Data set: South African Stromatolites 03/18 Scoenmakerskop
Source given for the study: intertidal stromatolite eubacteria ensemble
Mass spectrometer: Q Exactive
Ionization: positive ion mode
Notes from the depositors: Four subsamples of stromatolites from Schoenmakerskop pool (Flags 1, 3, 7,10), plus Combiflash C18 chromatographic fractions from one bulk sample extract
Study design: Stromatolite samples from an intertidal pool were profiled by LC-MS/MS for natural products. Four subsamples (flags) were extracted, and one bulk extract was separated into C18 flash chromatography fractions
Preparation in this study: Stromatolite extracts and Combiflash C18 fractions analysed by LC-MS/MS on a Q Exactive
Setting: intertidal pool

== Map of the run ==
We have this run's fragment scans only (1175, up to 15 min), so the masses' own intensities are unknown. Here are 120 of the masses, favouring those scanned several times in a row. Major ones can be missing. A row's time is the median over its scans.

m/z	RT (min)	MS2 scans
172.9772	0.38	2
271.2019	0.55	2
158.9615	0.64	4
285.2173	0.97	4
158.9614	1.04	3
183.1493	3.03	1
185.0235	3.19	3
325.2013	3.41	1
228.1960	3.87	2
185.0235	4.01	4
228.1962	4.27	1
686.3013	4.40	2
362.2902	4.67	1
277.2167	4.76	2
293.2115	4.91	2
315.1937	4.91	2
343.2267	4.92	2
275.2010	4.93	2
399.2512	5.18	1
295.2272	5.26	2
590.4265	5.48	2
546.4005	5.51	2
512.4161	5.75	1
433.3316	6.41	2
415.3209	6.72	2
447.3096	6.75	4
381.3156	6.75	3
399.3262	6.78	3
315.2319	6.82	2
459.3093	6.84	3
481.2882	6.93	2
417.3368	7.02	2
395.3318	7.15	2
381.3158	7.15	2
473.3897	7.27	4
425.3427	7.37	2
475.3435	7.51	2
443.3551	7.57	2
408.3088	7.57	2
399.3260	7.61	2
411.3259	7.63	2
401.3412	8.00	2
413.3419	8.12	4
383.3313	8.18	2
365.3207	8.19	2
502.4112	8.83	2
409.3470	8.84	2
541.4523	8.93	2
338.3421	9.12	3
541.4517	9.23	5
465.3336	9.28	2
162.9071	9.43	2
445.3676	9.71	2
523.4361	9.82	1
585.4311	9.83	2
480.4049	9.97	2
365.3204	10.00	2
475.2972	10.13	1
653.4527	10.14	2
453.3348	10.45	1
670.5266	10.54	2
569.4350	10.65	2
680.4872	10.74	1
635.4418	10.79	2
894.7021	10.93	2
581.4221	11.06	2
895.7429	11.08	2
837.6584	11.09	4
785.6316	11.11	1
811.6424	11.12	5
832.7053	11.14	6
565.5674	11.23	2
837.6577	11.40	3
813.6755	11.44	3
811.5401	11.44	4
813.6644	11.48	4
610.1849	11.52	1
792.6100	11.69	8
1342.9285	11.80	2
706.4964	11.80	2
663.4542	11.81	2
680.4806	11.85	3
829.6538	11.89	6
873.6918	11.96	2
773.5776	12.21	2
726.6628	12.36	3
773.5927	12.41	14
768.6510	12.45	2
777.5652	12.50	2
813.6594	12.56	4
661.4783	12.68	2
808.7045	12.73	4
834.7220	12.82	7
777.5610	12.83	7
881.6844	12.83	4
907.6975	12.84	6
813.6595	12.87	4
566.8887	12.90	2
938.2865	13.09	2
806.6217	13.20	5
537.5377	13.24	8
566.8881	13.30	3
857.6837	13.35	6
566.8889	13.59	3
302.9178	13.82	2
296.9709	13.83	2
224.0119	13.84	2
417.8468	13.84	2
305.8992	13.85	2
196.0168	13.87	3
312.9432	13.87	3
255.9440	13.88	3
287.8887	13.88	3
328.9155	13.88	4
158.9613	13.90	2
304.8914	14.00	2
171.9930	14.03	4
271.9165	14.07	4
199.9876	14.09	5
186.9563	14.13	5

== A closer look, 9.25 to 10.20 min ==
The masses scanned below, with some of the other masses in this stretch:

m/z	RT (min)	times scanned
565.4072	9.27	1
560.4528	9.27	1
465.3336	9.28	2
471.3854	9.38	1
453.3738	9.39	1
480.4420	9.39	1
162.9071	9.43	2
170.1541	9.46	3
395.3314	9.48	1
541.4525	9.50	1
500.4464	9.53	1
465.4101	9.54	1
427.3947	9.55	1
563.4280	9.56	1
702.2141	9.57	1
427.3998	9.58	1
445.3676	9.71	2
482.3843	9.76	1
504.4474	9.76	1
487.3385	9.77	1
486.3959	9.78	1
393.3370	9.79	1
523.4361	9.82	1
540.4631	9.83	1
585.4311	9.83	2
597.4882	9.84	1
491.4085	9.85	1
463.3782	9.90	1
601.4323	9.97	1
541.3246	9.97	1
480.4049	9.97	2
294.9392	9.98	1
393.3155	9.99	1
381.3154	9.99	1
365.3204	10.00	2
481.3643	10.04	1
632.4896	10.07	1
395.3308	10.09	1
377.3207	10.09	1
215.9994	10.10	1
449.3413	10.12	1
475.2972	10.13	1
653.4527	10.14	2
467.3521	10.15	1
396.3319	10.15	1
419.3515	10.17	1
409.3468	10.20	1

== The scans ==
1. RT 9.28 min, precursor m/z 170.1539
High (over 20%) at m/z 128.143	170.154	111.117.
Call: Ion C10H20NO+, likely [M+H]+ of C10H19NO; structure open.
Peak assignments:
- 111.117 = C8H15+ loss of C2H5NO
- 128.143 = C8H18N+ loss of C2H2O
- 170.154 = precursor

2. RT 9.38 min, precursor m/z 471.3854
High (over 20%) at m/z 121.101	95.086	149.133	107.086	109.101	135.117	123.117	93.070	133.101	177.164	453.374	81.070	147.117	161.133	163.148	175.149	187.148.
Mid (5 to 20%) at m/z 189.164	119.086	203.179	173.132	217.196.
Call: Ion C31H51O3+, likely [M+H]+ of C31H50O3; structure open.
Peak assignments:
- 81.070 = C6H9+
- 93.070 = C7H9+
- 95.086 = C7H11+
- 107.086 = C8H11+
- 109.101 = C8H13+
- 119.086 = C9H11+
- 121.101 = C9H13+
- 123.117 = C9H15+
- 133.101 = C10H13+
- 135.117 = C10H15+
- 147.117 = C11H15+
- 149.133 = C11H17+
- 161.133 = C12H17+
- 163.148 = C12H19+
- 173.132 = C13H17+
- 175.149 = C13H19+
- 177.164 = C13H21+
- 187.148 = C14H19+
- 189.164 = C14H21+
- 203.179 = C15H23+
- 217.196 = C16H25+
- 453.374 = C31H49O2+ loss of H2O

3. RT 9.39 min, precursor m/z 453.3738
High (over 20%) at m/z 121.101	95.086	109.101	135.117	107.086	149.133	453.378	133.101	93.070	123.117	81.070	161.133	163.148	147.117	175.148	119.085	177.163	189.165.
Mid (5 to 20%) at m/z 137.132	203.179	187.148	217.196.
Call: Comes out with scan 2, and the two masses fit one molecule, C31H50O3, as [M+H]+ there and [M+H-H2O]+ here. That would make the ion C31H49O2+.
Peak assignments:
- 81.070 = C6H9+
- 93.070 = C7H9+
- 95.086 = C7H11+
- 107.086 = C8H11+
- 109.101 = C8H13+
- 119.085 = C9H11+
- 121.101 = C9H13+
- 123.117 = C9H15+
- 133.101 = C10H13+
- 135.117 = C10H15+
- 137.132 = C10H17+
- 147.117 = C11H15+
- 149.133 = C11H17+
- 161.133 = C12H17+
- 163.148 = C12H19+
- 175.148 = C13H19+
- 177.163 = C13H21+
- 187.148 = C14H19+
- 189.165 = C14H21+
- 203.179 = C15H23+
- 217.196 = C16H25+
- 453.378 = precursor

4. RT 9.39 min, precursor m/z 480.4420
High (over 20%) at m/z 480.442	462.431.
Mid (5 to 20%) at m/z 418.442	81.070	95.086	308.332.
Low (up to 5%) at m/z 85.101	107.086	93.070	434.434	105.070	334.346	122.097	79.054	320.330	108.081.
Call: Ion C30H58NO3+, likely [M+H]+ of C30H57NO3; structure open.
Peak assignments:
- 81.070 = C6H9+
- 85.101 = C6H13+
- 93.070 = C7H9+
- 95.086 = C7H11+
- 107.086 = C8H11+
- 308.332 = C21H42N+
- 418.442 = C29H56N+ loss of CH2O3
- 462.431 = C30H56NO2+ loss of H2O
- 480.442 = precursor

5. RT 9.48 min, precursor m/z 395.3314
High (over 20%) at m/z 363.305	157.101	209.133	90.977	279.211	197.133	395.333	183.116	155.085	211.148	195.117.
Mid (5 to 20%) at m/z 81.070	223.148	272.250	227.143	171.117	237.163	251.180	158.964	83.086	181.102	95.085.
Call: Ion formula probably C28H43O+.
Peak assignments:
- 81.070 = C6H9+
- 83.086 = C6H11+
- 95.085 = C7H11+
- 155.085 = C12H11+
- 157.101 = C12H13+
- 171.117 = C13H15+
- 181.102 = C14H13+
- 183.116 = C14H15+
- 195.117 = C15H15+
- 197.133 = C15H17+
- 209.133 = C16H17+
- 211.148 = C16H19+
- 223.148 = C17H19+
- 227.143 = C16H19O+
- 251.180 = C19H23+
- 272.250 = C20H32+•
- 279.211 = C21H27+
- 363.305 = C27H39+ loss of CH4O
- 395.333 = precursor
Candidates for C28H42O [M+H]+, with the chance of each:
- 0.22 dehydroergosterol, CC(C)C(C)C=CC(C)C1CCC2C3=CC=C4CC(O)CCC4(C)C3=CCC21C
- 0.09 CC(C)C(C)C=CC(C)C1CCC2C3=CC(O)C45CC4CCC5(C)C3=CCC21C
- 0.03 Ergosta-4,6,8,22E-tetraen-11beta-OL, CC(C)C(C)C=CC(C)C1CCC2C3=C(C(O)CC21C)C1(C)CCCC=C1C=C3
- 0.66 something else

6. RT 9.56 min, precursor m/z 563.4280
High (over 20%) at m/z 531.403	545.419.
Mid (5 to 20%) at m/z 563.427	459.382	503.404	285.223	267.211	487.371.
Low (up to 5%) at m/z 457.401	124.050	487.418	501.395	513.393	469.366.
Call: Ion formula probably C32H60NaO6+.
Peak assignments:
- 267.211 = C20H27+
- 285.223 = C20H29O+
- 457.401 = C29H54NaO2+
- 459.382 = C28H52NaO3+
- 531.403 = C31H56NaO5+ loss of CH4O
- 545.419 = C32H58NaO5+ loss of H2O
- 563.427 = precursor

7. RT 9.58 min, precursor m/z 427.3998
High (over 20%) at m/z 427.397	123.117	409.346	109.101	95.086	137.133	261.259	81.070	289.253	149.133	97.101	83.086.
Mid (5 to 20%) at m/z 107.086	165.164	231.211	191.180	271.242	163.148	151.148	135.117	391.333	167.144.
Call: Small ions: 167.144 C11H19O+, 165.164 C12H21+, 163.148 C12H19+, 151.148 C11H19+, 149.133 C11H17+, 137.133 C10H17+, 135.117 C10H15+, 123.117 C9H15+, 109.101 C8H13+, 107.086 C8H11+, 97.101 C7H13+, 95.086 C7H11+, 83.086 C6H11+, 81.070 C6H9+.

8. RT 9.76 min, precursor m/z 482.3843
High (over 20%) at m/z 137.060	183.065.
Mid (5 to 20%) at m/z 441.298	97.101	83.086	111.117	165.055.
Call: Small ions: 111.117 C8H15+, 97.101 C7H13+, 83.086 C6H11+.

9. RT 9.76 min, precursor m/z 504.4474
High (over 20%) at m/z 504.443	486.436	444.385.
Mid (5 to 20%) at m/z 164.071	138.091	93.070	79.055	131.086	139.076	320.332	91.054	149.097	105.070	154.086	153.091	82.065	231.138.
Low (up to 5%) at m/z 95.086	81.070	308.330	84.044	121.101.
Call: Mass differences fit H2O to 486.436. Small ions: 154.086 C8H12NO2+, 153.091 C9H13O2+, 149.097 C10H13O+, 139.076 C8H11O2+, 138.091 C8H12NO+, 131.086 C10H11+, 121.101 C9H13+, 105.070 C8H9+, 95.086 C7H11+, 93.070 C7H9+, 91.054 C7H7+, 84.044 C4H6NO+, 82.065 C5H8N+, 81.070 C6H9+, 79.055 C6H7+.

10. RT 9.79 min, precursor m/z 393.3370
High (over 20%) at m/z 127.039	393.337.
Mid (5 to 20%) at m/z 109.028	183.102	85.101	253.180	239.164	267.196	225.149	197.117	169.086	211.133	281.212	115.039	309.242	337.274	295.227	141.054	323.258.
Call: Small ions: 141.054 C7H9O3+, 127.039 C6H7O3+, 115.039 C5H7O3+, 109.028 C6H5O2+, 85.101 C6H13+.

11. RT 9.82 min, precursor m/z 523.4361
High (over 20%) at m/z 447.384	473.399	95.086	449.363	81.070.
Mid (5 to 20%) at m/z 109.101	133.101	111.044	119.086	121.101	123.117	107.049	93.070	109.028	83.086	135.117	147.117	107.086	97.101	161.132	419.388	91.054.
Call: Ion formula probably C32H59O5+.
Peak assignments:
- 81.070 = C6H9+
- 83.086 = C6H11+
- 91.054 = C7H7+
- 93.070 = C7H9+
- 95.086 = C7H11+
- 97.101 = C7H13+
- 107.049 = C7H7O+
- 107.086 = C8H11+
- 109.028 = C6H5O2+
- 109.101 = C8H13+
- 111.044 = C6H7O2+
- 119.086 = C9H11+
- 121.101 = C9H13+
- 123.117 = C9H15+
- 133.101 = C10H13+
- 135.117 = C10H15+
- 147.117 = C11H15+
- 161.132 = C12H17+
- 419.388 = C28H51O2+
- 447.384 = C29H51O3+ loss of C3H8O2
- 449.363 = C28H49O4+ loss of C4H10O
- 473.399 = C31H53O3+

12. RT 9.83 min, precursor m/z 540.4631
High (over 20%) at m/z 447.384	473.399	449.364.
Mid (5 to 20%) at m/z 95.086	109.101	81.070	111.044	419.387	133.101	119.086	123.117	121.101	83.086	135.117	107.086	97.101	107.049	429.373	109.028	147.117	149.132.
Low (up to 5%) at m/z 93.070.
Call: Ion C32H62NO5+, likely [M+NH4]+ of C32H58O5; structure open.
Peak assignments:
- 81.070 = C6H9+
- 83.086 = C6H11+
- 93.070 = C7H9+
- 95.086 = C7H11+
- 97.101 = C7H13+
- 107.049 = C7H7O+
- 107.086 = C8H11+
- 109.028 = C6H5O2+
- 109.101 = C8H13+
- 111.044 = C6H7O2+
- 119.086 = C9H11+
- 121.101 = C9H13+
- 123.117 = C9H15+
- 133.101 = C10H13+
- 135.117 = C10H15+
- 147.117 = C11H15+
- 149.132 = C11H17+
- 419.387 = C28H51O2+
- 429.373 = C29H49O2+
- 447.384 = C29H51O3+
- 473.399 = C31H53O3+

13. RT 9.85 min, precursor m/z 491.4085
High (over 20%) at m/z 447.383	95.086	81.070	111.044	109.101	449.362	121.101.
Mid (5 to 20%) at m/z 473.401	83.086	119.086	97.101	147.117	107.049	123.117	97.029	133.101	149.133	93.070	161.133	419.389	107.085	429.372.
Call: Level 4: C31H55O4+.
Peak assignments:
- 81.070 = C6H9+
- 83.086 = C6H11+
- 93.070 = C7H9+
- 95.086 = C7H11+
- 97.029 = C5H5O2+
- 97.101 = C7H13+
- 107.049 = C7H7O+
- 107.085 = C8H11+
- 109.101 = C8H13+
- 111.044 = C6H7O2+
- 119.086 = C9H11+
- 121.101 = C9H13+
- 123.117 = C9H15+
- 133.101 = C10H13+
- 147.117 = C11H15+
- 149.133 = C11H17+
- 161.133 = C12H17+
- 419.389 = C28H51O2+ loss of C3H4O2
- 429.372 = C29H49O2+ loss of C2H6O2
- 447.383 = C29H51O3+ loss of C2H4O
- 449.362 = C28H49O4+ loss of C3H6
- 473.401 = C31H53O3+ loss of H2O

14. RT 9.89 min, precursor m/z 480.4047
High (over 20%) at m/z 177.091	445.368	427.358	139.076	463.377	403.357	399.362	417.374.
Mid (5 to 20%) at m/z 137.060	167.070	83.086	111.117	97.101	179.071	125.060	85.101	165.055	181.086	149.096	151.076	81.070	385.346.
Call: The ion is C29H54NO4+. This scan alone may not settle the call.
Peak assignments:
- 81.070 = C6H9+
- 83.086 = C6H11+
- 85.101 = C6H13+
- 97.101 = C7H13+
- 111.117 = C8H15+
- 125.060 = C7H9O2+
- 137.060 = C8H9O2+
- 139.076 = C8H11O2+
- 149.096 = C10H13O+
- 151.076 = C9H11O2+
- 165.055 = C9H9O3+
- 167.070 = C9H11O3+
- 177.091 = C11H13O2+
- 179.071 = C10H11O3+
- 181.086 = C10H13O3+
- 385.346 = C27H45O+
- 399.362 = C28H47O+
- 403.357 = C27H47O2+ loss of C2H7NO2
- 417.374 = C28H49O2+ loss of CH5NO2
- 427.358 = C29H47O2+ loss of 2 H2O + NH3
- 445.368 = C29H49O3+ loss of H2O + NH3
- 463.377 = C29H51O4+ loss of NH3

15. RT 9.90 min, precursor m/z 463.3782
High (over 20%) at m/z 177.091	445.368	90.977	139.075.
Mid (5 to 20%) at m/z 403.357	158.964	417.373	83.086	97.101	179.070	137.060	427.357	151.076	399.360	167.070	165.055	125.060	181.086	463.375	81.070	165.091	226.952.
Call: The ion is C29H51O4+.
Peak assignments:
- 81.070 = C6H9+
- 83.086 = C6H11+
- 97.101 = C7H13+
- 125.060 = C7H9O2+
- 137.060 = C8H9O2+
- 139.075 = C8H11O2+
- 151.076 = C9H11O2+
- 165.055 = C9H9O3+
- 165.091 = C10H13O2+
- 167.070 = C9H11O3+
- 177.091 = C11H13O2+
- 179.070 = C10H11O3+
- 181.086 = C10H13O3+
- 403.357 = C27H47O2+ loss of C2H4O2
- 417.373 = C28H49O2+ loss of CH2O2
- 427.357 = C29H47O2+ loss of 2 H2O
- 445.368 = C29H49O3+ loss of H2O
- 463.375 = precursor

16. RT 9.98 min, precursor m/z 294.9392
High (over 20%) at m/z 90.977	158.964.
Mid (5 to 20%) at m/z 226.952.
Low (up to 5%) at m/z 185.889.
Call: Likely salt cluster ion.

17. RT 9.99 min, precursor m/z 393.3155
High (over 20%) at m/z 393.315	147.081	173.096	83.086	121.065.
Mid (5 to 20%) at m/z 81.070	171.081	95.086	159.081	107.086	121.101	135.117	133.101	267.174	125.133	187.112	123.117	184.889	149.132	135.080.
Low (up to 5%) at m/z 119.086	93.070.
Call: Ion formula probably C28H41O+.
Peak assignments:
- 81.070 = C6H9+
- 83.086 = C6H11+
- 93.070 = C7H9+
- 95.086 = C7H11+
- 107.086 = C8H11+
- 119.086 = C9H11+
- 121.065 = C8H9O+
- 121.101 = C9H13+
- 123.117 = C9H15+
- 125.133 = C9H17+
- 133.101 = C10H13+
- 135.080 = C9H11O+
- 135.117 = C10H15+
- 147.081 = C10H11O+
- 149.132 = C11H17+
- 159.081 = C11H11O+
- 171.081 = C12H11O+
- 173.096 = C12H13O+
- 187.112 = C13H15O+
- 267.174 = C19H23O+
- 393.315 = precursor

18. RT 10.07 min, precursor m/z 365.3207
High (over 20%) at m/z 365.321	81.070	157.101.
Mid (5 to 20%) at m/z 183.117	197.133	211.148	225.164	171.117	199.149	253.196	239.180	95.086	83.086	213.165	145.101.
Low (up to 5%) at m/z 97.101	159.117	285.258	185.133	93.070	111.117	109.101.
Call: The ion is C27H41+. Class: Steroids and steroid derivatives.
Peak assignments:
- 81.070 = C6H9+
- 83.086 = C6H11+
- 93.070 = C7H9+
- 95.086 = C7H11+
- 97.101 = C7H13+
- 109.101 = C8H13+
- 111.117 = C8H15+
- 145.101 = C11H13+
- 157.101 = C12H13+
- 159.117 = C12H15+
- 171.117 = C13H15+
- 183.117 = C14H15+
- 185.133 = C14H17+
- 197.133 = C15H17+
- 199.149 = C15H19+
- 211.148 = C16H19+
- 213.165 = C16H21+
- 225.164 = C17H21+
- 239.180 = C18H23+
- 253.196 = C19H25+
- 285.258 = C21H33+ loss of C6H8
- 365.321 = precursor

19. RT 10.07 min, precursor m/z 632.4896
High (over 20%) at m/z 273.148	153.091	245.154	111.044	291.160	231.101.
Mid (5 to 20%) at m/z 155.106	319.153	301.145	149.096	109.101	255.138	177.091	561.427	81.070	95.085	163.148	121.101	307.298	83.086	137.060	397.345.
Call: Ion formula probably C38H66NO6+.
Peak assignments:
- 81.070 = C6H9+
- 83.086 = C6H11+
- 95.085 = C7H11+
- 109.101 = C8H13+
- 111.044 = C6H7O2+
- 121.101 = C9H13+
- 137.060 = C8H9O2+
- 149.096 = C10H13O+
- 153.091 = C9H13O2+
- 155.106 = C9H15O2+
- 163.148 = C12H19+
- 177.091 = C11H13O2+
- 231.101 = C14H15O3+
- 245.154 = C16H21O2+
- 255.138 = C17H19O2+
- 273.148 = C17H21O3+
- 291.160 = C17H23O4+
- 301.145 = C18H21O4+
- 319.153 = C18H23O5+

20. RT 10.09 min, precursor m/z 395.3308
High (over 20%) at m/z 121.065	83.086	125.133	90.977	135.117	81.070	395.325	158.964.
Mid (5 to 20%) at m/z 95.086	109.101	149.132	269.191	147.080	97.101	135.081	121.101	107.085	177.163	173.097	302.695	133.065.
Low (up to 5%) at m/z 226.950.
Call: Ion formula probably C28H43O+. Another ion of the same compound would help confirm this.
Peak assignments:
- 81.070 = C6H9+
- 83.086 = C6H11+
- 95.086 = C7H11+
- 97.101 = C7H13+
- 107.085 = C8H11+
- 109.101 = C8H13+
- 121.065 = C8H9O+
- 121.101 = C9H13+
- 125.133 = C9H17+
- 133.065 = C9H9O+
- 135.081 = C9H11O+
- 135.117 = C10H15+
- 147.080 = C10H11O+
- 149.132 = C11H17+
- 173.097 = C12H13O+
- 177.163 = C13H21+
- 269.191 = C19H25O+

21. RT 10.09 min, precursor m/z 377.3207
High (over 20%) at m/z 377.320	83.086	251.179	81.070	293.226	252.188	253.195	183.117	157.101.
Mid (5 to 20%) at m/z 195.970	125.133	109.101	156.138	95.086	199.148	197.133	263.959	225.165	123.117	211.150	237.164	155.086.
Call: The ion is C28H41+. Class: Steroids and steroid derivatives.
Peak assignments:
- 81.070 = C6H9+
- 83.086 = C6H11+
- 95.086 = C7H11+
- 109.101 = C8H13+
- 123.117 = C9H15+
- 125.133 = C9H17+
- 155.086 = C12H11+
- 157.101 = C12H13+
- 183.117 = C14H15+
- 197.133 = C15H17+
- 199.148 = C15H19+
- 225.165 = C17H21+
- 237.164 = C18H21+
- 251.179 = C19H23+
- 252.188 = C19H24+•
- 253.195 = C19H25+
- 293.226 = C22H29+ loss of C6H12
- 377.320 = precursor
Candidates, with the chance of each:
- 0.10 CC(C)C(C)C=CC(C)C1CCC2C3=CC=C4C=CCCC4(C)C3=CCC21C as [M+H]+
- 0.03 1alpha-hydroxyvitamin D2, C=C1C(=CC=C2CCCC3(C)C2CCC3C(C)C=CC(C)C(C)C)CC(O)CC1O as [M+H-2H2O]+
- 0.87 something else

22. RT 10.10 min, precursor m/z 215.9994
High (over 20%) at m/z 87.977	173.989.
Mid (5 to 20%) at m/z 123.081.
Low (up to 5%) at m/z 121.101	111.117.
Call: Mass differences fit C2H2O to 173.989.

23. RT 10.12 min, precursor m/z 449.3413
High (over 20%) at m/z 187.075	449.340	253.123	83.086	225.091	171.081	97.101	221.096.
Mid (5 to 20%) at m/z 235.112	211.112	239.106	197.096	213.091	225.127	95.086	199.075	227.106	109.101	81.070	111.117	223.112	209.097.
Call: Ion C31H45O2+, likely [M+H]+ of C31H44O2; structure open. Class: Prenol lipids.
Peak assignments:
- 81.070 = C6H9+
- 83.086 = C6H11+
- 95.086 = C7H11+
- 97.101 = C7H13+
- 109.101 = C8H13+
- 111.117 = C8H15+
- 171.081 = C12H11O+
- 187.075 = C12H11O2+
- 197.096 = C14H13O+
- 199.075 = C13H11O2+
- 209.097 = C15H13O+
- 211.112 = C15H15O+
- 213.091 = C14H13O2+
- 221.096 = C16H13O+
- 223.112 = C16H15O+
- 225.091 = C15H13O2+
- 227.106 = C15H15O2+
- 235.112 = C17H15O+
- 239.106 = C16H15O2+
- 253.123 = C17H17O2+
- 449.340 = precursor

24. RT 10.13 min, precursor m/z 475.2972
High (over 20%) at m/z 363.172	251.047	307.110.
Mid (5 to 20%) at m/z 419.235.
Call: Ion C28H44O4P+, likely [M+H]+ of C28H43O4P; structure open. Class: Organic phosphoric acids and derivatives.
Peak assignments:
- 251.047 = C12H12O4P+
- 307.110 = C16H20O4P+
- 363.172 = C20H28O4P+
- 419.235 = C24H36O4P+ loss of C4H8
Candidates for C28H43O4P [M+H]+, with the chance of each:
- 0.39 bis(2,4-ditert-butylphenyl) hydrogen phosphate, CC(C)(C)c1ccc(OP(=O)(O)Oc2ccc(C(C)(C)C)cc2C(C)(C)C)c(C(C)(C)C)c1
- 0.61 something else

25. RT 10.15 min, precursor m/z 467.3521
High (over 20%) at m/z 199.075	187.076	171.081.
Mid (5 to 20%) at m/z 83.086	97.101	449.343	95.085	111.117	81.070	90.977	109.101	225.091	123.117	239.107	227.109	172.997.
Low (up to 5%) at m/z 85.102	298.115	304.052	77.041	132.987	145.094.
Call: The ion is C31H47O3+. Class: Prenol lipids.
Peak assignments:
- 81.070 = C6H9+
- 83.086 = C6H11+
- 85.102 = C6H13+
- 95.085 = C7H11+
- 97.101 = C7H13+
- 109.101 = C8H13+
- 111.117 = C8H15+
- 123.117 = C9H15+
- 171.081 = C12H11O+
- 187.076 = C12H11O2+
- 199.075 = C13H11O2+
- 225.091 = C15H13O2+
- 239.107 = C16H15O2+
- 449.343 = C31H45O2+ loss of H2O

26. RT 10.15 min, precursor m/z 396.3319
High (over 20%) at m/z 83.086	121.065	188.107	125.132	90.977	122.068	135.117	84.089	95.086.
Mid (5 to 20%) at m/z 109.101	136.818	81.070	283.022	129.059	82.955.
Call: Small ions: 135.117 C10H15+, 125.132 C9H17+, 121.065 C8H9O+, 109.101 C8H13+, 95.086 C7H11+, 83.086 C6H11+, 81.070 C6H9+.

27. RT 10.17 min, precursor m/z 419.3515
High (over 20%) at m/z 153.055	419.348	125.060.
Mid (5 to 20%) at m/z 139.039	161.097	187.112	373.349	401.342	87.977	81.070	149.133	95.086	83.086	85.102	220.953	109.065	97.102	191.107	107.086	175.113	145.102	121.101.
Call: Small ions: 153.055 C8H9O3+, 149.133 C11H17+, 145.102 C11H13+, 139.039 C7H7O3+, 125.060 C7H9O2+, 121.101 C9H13+, 109.065 C7H9O+, 107.086 C8H11+, 97.102 C7H13+, 95.086 C7H11+, 85.102 C6H13+, 83.086 C6H11+, 81.070 C6H9+.

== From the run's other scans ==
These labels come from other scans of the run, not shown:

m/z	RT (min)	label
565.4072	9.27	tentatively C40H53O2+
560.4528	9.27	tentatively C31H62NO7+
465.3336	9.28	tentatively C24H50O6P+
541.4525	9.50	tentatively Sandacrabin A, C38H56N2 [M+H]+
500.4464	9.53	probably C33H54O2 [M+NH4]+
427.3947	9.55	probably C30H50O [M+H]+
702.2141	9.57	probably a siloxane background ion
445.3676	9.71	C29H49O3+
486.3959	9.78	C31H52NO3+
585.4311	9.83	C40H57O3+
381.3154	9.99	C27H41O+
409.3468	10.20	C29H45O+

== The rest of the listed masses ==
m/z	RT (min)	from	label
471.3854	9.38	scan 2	probably C31H50O3 [M+H]+
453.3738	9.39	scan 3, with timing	probably [M+H-H2O]+ of the molecule that gives 471.3854 (C31H50O3)
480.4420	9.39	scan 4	probably C30H57NO3 [M+H]+
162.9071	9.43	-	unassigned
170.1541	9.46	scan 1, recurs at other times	probably C10H19NO [M+H]+ (perhaps background, or a peak's tail)
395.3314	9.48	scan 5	tentatively C28H43O+
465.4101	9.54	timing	probably [M+H-H2O]+ of the molecule that gives 500.4464 (C33H54O2)
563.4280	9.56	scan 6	tentatively C32H60NaO6+
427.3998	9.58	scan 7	unassigned
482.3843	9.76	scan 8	unassigned
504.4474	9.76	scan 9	unassigned
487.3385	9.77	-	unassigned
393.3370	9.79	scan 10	unassigned
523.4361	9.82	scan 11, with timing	probably [M+H]+ of the molecule that gives 540.4631 (C32H58O5)
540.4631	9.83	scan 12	probably C32H58O5 [M+NH4]+
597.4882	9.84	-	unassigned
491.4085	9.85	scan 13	C31H55O4+
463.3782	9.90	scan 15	C29H51O4+
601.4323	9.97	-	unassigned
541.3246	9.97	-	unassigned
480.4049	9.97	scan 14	probably C29H54NO4+
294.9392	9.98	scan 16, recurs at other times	probably a salt cluster ion (perhaps background, or a peak's tail)
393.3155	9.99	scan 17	tentatively C28H41O+
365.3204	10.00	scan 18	C27H41+
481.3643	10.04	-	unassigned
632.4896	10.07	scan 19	tentatively C38H66NO6+
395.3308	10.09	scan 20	tentatively C28H43O+
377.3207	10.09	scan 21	C28H41+
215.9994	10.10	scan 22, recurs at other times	unassigned (perhaps background, or a peak's tail)
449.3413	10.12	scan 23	probably C31H44O2 [M+H]+
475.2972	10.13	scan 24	probably C28H43O4P [M+H]+
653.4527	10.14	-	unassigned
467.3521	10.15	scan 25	C31H47O3+
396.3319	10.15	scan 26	unassigned
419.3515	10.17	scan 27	unassigned

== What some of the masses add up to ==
- At 9.38 min, 2 masses probably come from one molecule, C31H50O3: 471.3854 [M+H]+ and 453.3738 [M+H-H2O]+.
- At 9.53 min, 2 masses probably come from one molecule, C33H54O2: 500.4464 [M+NH4]+ and 465.4101 [M+H-H2O]+.
- At 9.83 min, 2 masses probably come from one molecule, C32H58O5: 540.4631 [M+NH4]+ and 523.4361 [M+H]+.